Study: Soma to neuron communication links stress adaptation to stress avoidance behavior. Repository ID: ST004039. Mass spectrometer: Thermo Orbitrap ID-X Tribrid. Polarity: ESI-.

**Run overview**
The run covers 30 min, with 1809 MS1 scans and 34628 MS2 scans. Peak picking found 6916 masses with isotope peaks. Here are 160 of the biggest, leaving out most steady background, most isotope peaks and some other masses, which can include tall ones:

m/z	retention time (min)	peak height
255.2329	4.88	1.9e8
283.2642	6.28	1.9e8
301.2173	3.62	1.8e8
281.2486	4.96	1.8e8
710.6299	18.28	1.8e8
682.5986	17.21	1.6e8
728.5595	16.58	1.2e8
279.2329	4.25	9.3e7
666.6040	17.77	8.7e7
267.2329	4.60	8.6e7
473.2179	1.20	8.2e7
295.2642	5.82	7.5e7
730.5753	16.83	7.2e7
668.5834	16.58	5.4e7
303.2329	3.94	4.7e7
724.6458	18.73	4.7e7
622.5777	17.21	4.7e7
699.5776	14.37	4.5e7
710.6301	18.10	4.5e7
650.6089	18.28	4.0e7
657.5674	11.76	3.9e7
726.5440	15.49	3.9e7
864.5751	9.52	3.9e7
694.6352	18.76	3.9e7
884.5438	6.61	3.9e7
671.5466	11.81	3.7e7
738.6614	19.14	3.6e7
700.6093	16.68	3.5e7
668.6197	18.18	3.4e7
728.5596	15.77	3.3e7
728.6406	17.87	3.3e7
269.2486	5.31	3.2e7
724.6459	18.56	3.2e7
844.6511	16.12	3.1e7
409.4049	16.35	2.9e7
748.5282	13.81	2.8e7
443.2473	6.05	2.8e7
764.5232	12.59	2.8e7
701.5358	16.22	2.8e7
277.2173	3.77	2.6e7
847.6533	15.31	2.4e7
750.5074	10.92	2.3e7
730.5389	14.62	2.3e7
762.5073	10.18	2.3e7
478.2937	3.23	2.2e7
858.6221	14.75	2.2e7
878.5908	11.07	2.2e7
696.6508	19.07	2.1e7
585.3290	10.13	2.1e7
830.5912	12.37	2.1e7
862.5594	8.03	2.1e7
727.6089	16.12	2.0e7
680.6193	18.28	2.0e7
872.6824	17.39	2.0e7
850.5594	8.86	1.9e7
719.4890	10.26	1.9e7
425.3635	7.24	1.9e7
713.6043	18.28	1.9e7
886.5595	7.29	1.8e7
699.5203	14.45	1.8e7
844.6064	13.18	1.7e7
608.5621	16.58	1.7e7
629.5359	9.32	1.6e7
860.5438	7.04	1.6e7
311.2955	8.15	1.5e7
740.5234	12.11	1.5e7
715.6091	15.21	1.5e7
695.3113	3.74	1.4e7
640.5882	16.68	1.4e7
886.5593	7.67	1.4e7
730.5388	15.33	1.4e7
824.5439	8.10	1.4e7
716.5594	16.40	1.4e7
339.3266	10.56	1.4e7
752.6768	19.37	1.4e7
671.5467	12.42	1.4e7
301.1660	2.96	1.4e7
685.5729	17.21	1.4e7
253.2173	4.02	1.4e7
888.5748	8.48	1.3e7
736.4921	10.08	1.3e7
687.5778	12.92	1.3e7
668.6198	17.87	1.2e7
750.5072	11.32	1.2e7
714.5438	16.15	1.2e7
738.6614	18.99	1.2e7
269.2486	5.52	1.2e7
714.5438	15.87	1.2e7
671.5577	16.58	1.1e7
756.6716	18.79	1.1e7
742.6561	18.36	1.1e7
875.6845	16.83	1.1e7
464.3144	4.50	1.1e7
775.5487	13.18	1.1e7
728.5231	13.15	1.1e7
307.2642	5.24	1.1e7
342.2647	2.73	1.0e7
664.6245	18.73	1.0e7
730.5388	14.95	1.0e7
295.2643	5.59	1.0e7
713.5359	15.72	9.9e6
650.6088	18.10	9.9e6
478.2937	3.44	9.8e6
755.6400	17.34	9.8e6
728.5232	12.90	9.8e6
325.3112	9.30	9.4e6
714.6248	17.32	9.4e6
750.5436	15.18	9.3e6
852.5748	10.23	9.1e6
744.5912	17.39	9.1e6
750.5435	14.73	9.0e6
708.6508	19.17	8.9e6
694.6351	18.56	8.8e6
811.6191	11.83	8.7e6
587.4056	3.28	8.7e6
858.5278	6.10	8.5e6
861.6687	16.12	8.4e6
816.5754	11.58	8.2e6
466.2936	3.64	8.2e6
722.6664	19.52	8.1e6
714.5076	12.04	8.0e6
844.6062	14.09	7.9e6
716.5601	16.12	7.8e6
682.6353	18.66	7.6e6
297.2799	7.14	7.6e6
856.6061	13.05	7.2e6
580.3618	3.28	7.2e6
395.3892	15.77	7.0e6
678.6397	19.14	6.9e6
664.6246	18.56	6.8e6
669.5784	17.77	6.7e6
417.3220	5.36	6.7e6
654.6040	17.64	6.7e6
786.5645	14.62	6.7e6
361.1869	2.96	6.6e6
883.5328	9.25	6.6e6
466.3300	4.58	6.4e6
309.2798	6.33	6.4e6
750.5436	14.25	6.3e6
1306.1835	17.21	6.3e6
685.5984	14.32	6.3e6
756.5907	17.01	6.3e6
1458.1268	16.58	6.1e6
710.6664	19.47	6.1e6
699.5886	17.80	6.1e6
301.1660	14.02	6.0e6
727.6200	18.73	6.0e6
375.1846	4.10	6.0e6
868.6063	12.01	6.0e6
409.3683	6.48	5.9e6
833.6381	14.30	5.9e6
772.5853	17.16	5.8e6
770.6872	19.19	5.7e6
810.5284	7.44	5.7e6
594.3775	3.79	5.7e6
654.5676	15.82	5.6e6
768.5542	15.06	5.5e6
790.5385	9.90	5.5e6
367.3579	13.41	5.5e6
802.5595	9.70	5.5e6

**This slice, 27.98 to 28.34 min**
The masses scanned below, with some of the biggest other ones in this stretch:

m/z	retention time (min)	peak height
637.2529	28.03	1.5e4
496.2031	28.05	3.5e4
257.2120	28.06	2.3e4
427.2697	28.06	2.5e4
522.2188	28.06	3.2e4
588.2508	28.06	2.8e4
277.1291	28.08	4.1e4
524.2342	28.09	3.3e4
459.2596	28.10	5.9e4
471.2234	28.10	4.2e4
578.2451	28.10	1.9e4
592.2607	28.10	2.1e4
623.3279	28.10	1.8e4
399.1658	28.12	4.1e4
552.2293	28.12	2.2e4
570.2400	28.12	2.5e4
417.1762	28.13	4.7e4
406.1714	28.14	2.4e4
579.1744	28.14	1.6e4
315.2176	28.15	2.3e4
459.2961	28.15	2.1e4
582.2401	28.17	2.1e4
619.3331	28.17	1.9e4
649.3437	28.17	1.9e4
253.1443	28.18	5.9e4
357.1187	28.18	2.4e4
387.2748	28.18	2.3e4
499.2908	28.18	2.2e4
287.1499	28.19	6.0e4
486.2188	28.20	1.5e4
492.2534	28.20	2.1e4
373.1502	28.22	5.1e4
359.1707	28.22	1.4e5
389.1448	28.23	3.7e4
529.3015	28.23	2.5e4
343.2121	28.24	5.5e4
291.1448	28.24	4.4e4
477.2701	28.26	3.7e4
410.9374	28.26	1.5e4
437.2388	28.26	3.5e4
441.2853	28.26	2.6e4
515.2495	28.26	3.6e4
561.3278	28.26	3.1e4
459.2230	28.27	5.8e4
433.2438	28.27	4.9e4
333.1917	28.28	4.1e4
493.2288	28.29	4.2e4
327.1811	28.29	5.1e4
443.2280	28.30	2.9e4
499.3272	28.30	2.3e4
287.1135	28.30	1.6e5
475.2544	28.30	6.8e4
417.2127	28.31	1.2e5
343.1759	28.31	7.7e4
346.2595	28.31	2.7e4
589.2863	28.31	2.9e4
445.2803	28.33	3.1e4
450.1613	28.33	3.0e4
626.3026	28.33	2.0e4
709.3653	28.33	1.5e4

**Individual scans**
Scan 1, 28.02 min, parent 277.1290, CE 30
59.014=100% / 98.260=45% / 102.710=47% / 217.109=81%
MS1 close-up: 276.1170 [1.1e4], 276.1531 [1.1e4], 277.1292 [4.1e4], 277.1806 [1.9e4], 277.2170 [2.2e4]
Composition C12H21O7-; not identified further. The spectrum may be mixed.
Peak formulas, by exact mass:
- m/z 217.109 C10H17O5- (C2H4O2 lost)
- m/z 59.014 C2H3O2-

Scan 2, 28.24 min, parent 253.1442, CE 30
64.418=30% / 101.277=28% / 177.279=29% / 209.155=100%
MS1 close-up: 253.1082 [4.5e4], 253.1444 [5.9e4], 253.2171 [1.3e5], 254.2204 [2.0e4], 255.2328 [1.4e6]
Likely formula C14H22O4 ([M-H]-, ion C14H21O4-). A better scan would help confirm this. The spectrum may be mixed.
Peak formulas, by exact mass:
- m/z 209.155 C13H21O2- (CO2 lost)
Ranked candidates for C14H22O4 [M-H]-:
- C=C1C(=O)OC(CCCCCCCC)C1C(=O)O: 0.23
- something else: 0.77

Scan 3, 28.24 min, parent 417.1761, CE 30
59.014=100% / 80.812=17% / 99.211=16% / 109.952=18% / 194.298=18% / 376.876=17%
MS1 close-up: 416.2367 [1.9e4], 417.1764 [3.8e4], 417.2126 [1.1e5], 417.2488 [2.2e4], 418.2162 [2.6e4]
Composition C19H29O10-; not identified further. The spectrum may be mixed.
Peak formulas, by exact mass:
- m/z 59.014 C2H3O2-

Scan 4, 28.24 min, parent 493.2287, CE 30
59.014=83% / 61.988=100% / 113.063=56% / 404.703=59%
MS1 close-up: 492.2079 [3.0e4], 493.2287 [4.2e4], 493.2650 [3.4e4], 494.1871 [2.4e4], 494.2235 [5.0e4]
Best ion formula, uncertain: C22H37O12-. This ion alone may not settle the call. Some main peaks are unassigned, so the spectrum may be mixed. The spectrum may be mixed.

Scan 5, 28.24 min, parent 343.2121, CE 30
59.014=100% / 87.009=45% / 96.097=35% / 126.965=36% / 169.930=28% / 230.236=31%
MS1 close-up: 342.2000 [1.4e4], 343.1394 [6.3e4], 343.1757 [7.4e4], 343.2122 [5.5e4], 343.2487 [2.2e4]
Best ion formula, uncertain: C18H31O6-. The spectrum may be mixed.
Peak formulas, by exact mass:
- m/z 87.009 C3H3O3-
- m/z 59.014 C2H3O2-

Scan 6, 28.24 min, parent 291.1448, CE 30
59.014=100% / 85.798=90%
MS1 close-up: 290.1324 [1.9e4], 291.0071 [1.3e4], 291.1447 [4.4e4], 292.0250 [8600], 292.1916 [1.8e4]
Composition C13H23O7-; not identified further. This ion alone may not settle the call.
Peak formulas, by exact mass:
- m/z 59.014 C2H3O2-

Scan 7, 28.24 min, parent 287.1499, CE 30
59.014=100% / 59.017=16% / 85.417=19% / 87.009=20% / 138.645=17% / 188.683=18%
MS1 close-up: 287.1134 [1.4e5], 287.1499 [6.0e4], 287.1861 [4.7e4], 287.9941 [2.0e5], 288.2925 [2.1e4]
Likely formula C14H24O6 ([M-H]-, ion C14H23O6-). The spectrum may be mixed.
Peak formulas, by exact mass:
- m/z 87.009 C3H3O3-
- m/z 59.014 C2H3O2-

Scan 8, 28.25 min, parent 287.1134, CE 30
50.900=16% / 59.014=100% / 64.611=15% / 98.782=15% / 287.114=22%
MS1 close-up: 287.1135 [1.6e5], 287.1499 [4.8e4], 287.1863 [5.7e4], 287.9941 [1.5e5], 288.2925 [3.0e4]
Composition C13H19O7-; not identified further. A better scan would help confirm this.
Peak formulas, by exact mass:
- m/z 287.114 C13H19O7- precursor
- m/z 59.014 C2H3O2-

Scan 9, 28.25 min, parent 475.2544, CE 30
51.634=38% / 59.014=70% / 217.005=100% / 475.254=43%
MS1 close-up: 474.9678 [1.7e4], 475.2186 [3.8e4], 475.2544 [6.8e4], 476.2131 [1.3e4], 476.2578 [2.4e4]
Best ion formula, uncertain: C23H39O10-. This ion alone may not settle the call. Some main peaks are unassigned, so the spectrum may be mixed. The spectrum may be mixed.

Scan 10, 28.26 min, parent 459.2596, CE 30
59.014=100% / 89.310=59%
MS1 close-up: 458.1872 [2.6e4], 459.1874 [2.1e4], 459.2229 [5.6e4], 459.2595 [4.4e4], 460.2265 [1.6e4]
Best ion formula, uncertain: C23H39O9-. A better scan would help confirm this. The spectrum may be mixed.
Peak formulas, by exact mass:
- m/z 59.014 C2H3O2-

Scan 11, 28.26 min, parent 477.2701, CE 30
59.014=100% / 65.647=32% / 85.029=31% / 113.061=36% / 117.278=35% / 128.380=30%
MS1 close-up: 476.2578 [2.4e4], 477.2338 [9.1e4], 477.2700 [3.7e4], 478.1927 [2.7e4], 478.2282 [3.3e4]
Best ion formula, uncertain: C23H41O10-. The spectrum may be mixed.
Peak formulas, by exact mass:
- m/z 113.061 C6H9O2-
- m/z 85.029 C4H5O2-
- m/z 59.014 C2H3O2-

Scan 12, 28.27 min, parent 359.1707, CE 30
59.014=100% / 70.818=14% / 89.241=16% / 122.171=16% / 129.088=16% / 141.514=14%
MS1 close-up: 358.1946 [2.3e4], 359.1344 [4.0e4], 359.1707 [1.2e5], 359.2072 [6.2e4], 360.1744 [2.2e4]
Best ion formula, uncertain: C17H27O8-. A better scan would help confirm this. The spectrum may be mixed.
Peak formulas, by exact mass:
- m/z 59.014 C2H3O2-

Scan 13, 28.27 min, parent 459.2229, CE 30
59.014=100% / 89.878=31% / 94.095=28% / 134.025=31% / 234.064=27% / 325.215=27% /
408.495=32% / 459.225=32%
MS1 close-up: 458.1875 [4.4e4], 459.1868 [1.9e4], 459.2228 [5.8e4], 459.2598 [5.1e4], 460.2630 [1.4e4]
Best ion formula, uncertain: C22H35O10-. A better scan would help confirm this. Some main peaks are unassigned, so the spectrum may be mixed. The spectrum may be mixed.

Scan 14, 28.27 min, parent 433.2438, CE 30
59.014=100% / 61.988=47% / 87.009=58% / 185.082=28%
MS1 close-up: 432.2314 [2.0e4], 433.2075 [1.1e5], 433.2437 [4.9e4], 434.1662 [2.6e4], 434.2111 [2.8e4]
Best ion formula, uncertain: C21H37O9-. A better scan would help confirm this. The spectrum may be mixed.
Peak formulas, by exact mass:
- m/z 185.082 C9H13O4-
- m/z 87.009 C3H3O3-
- m/z 59.014 C2H3O2-

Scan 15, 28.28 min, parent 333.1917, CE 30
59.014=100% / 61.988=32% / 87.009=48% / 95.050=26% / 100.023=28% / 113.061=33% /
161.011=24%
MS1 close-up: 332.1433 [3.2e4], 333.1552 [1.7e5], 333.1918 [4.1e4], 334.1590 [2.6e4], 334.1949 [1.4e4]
Composition C16H29O7-; not identified further. A better scan would help confirm this. The spectrum may be mixed.
Peak formulas, by exact mass:
- m/z 113.061 C6H9O2-
- m/z 95.050 C6H7O-
- m/z 87.009 C3H3O3-
- m/z 59.014 C2H3O2-

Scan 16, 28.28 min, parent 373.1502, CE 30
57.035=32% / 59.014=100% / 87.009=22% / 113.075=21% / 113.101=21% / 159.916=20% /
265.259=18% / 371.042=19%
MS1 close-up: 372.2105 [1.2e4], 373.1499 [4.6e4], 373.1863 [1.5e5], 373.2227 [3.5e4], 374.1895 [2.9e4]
Composition C17H25O9-; not identified further. A better scan would help confirm this. The spectrum may be mixed.
Peak formulas, by exact mass:
- m/z 87.009 C3H3O3-
- m/z 59.014 C2H3O2-
- m/z 57.035 C3H5O-

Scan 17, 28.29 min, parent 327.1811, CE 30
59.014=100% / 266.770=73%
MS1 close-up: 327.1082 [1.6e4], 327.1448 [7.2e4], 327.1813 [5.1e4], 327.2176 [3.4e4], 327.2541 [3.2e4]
Best ion formula, uncertain: C17H27O6-. A better scan would help confirm this. The spectrum may be mixed.
Peak formulas, by exact mass:
- m/z 59.014 C2H3O2-

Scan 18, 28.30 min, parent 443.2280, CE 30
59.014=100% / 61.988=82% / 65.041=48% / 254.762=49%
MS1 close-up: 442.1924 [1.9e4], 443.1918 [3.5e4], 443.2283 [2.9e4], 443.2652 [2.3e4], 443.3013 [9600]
Best ion formula, uncertain: C22H35O9-. This ion alone may not settle the call. The spectrum may be mixed.

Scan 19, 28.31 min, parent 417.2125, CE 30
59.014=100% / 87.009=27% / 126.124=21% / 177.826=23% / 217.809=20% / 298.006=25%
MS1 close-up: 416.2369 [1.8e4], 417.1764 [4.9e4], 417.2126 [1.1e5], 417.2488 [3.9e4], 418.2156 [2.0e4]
Composition C20H33O9-; not identified further. A better scan would help confirm this.
Peak formulas, by exact mass:
- m/z 87.009 C3H3O3-
- m/z 59.014 C2H3O2-

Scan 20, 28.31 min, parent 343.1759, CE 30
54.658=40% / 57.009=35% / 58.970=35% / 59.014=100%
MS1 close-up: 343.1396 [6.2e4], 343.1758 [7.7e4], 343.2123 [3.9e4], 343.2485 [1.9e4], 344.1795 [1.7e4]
Best ion formula, uncertain: C17H27O7-. Some main peaks are unassigned, so the spectrum may be mixed. The spectrum may be mixed.

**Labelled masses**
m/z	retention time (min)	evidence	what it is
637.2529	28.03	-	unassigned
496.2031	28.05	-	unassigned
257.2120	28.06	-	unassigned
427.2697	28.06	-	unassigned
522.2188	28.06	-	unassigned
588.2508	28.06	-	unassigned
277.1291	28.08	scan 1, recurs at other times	C12H21O7- (the spectrum may be mixed) (perhaps background, or a peak's tail)
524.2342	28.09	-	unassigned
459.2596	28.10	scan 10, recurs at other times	tentatively C23H39O9- (the spectrum may be mixed) (perhaps background, or a peak's tail)
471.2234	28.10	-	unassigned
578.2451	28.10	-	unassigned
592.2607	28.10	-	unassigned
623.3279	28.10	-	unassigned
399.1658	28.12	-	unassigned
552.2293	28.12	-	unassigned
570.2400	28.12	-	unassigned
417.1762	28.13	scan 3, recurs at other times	C19H29O10- (the spectrum may be mixed) (perhaps background, or a peak's tail)
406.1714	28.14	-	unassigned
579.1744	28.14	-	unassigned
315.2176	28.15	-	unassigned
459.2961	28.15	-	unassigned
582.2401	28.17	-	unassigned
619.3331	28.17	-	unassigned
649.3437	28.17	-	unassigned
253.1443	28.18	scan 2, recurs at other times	probably C14H22O4 [M-H]- (the spectrum may be mixed) (perhaps background, or a peak's tail)
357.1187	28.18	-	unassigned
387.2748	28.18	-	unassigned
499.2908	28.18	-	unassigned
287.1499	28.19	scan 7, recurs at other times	probably C14H24O6 [M-H]- (the spectrum may be mixed) (perhaps background, or a peak's tail)
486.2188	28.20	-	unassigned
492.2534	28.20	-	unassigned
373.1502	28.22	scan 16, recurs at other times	probably C17H25O9- (the spectrum may be mixed) (perhaps background, or a peak's tail)
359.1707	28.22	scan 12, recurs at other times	tentatively C17H27O8- (the spectrum may be mixed) (perhaps background, or a peak's tail)
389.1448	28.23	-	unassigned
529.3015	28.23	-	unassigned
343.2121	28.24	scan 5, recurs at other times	tentatively C18H31O6- (the spectrum may be mixed) (perhaps background, or a peak's tail)
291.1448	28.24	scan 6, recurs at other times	probably C13H23O7- (perhaps background, or a peak's tail)
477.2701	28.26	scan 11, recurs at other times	tentatively C23H41O10- (the spectrum may be mixed) (perhaps background, or a peak's tail)
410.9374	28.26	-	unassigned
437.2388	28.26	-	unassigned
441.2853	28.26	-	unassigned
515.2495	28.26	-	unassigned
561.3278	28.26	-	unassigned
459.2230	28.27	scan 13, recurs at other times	tentatively C22H35O10- (the spectrum may be mixed) (perhaps background, or a peak's tail)
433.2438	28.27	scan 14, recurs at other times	tentatively C21H37O9- (the spectrum may be mixed) (perhaps background, or a peak's tail)
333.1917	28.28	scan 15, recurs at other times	probably C16H29O7- (the spectrum may be mixed) (perhaps background, or a peak's tail)
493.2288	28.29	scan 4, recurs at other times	tentatively C22H37O12- (the spectrum may be mixed) (perhaps background, or a peak's tail)
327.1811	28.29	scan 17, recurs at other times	tentatively C17H27O6- (the spectrum may be mixed) (perhaps background, or a peak's tail)
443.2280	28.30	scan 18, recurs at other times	tentatively C22H35O9- (the spectrum may be mixed) (perhaps background, or a peak's tail)
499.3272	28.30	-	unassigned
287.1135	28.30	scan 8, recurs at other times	probably C13H19O7- (perhaps background, or a peak's tail)
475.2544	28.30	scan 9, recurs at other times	tentatively C23H39O10- (the spectrum may be mixed) (perhaps background, or a peak's tail)
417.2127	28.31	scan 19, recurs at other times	probably C20H33O9- (perhaps background, or a peak's tail)
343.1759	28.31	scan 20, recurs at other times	tentatively C17H27O7- (the spectrum may be mixed) (perhaps background, or a peak's tail)
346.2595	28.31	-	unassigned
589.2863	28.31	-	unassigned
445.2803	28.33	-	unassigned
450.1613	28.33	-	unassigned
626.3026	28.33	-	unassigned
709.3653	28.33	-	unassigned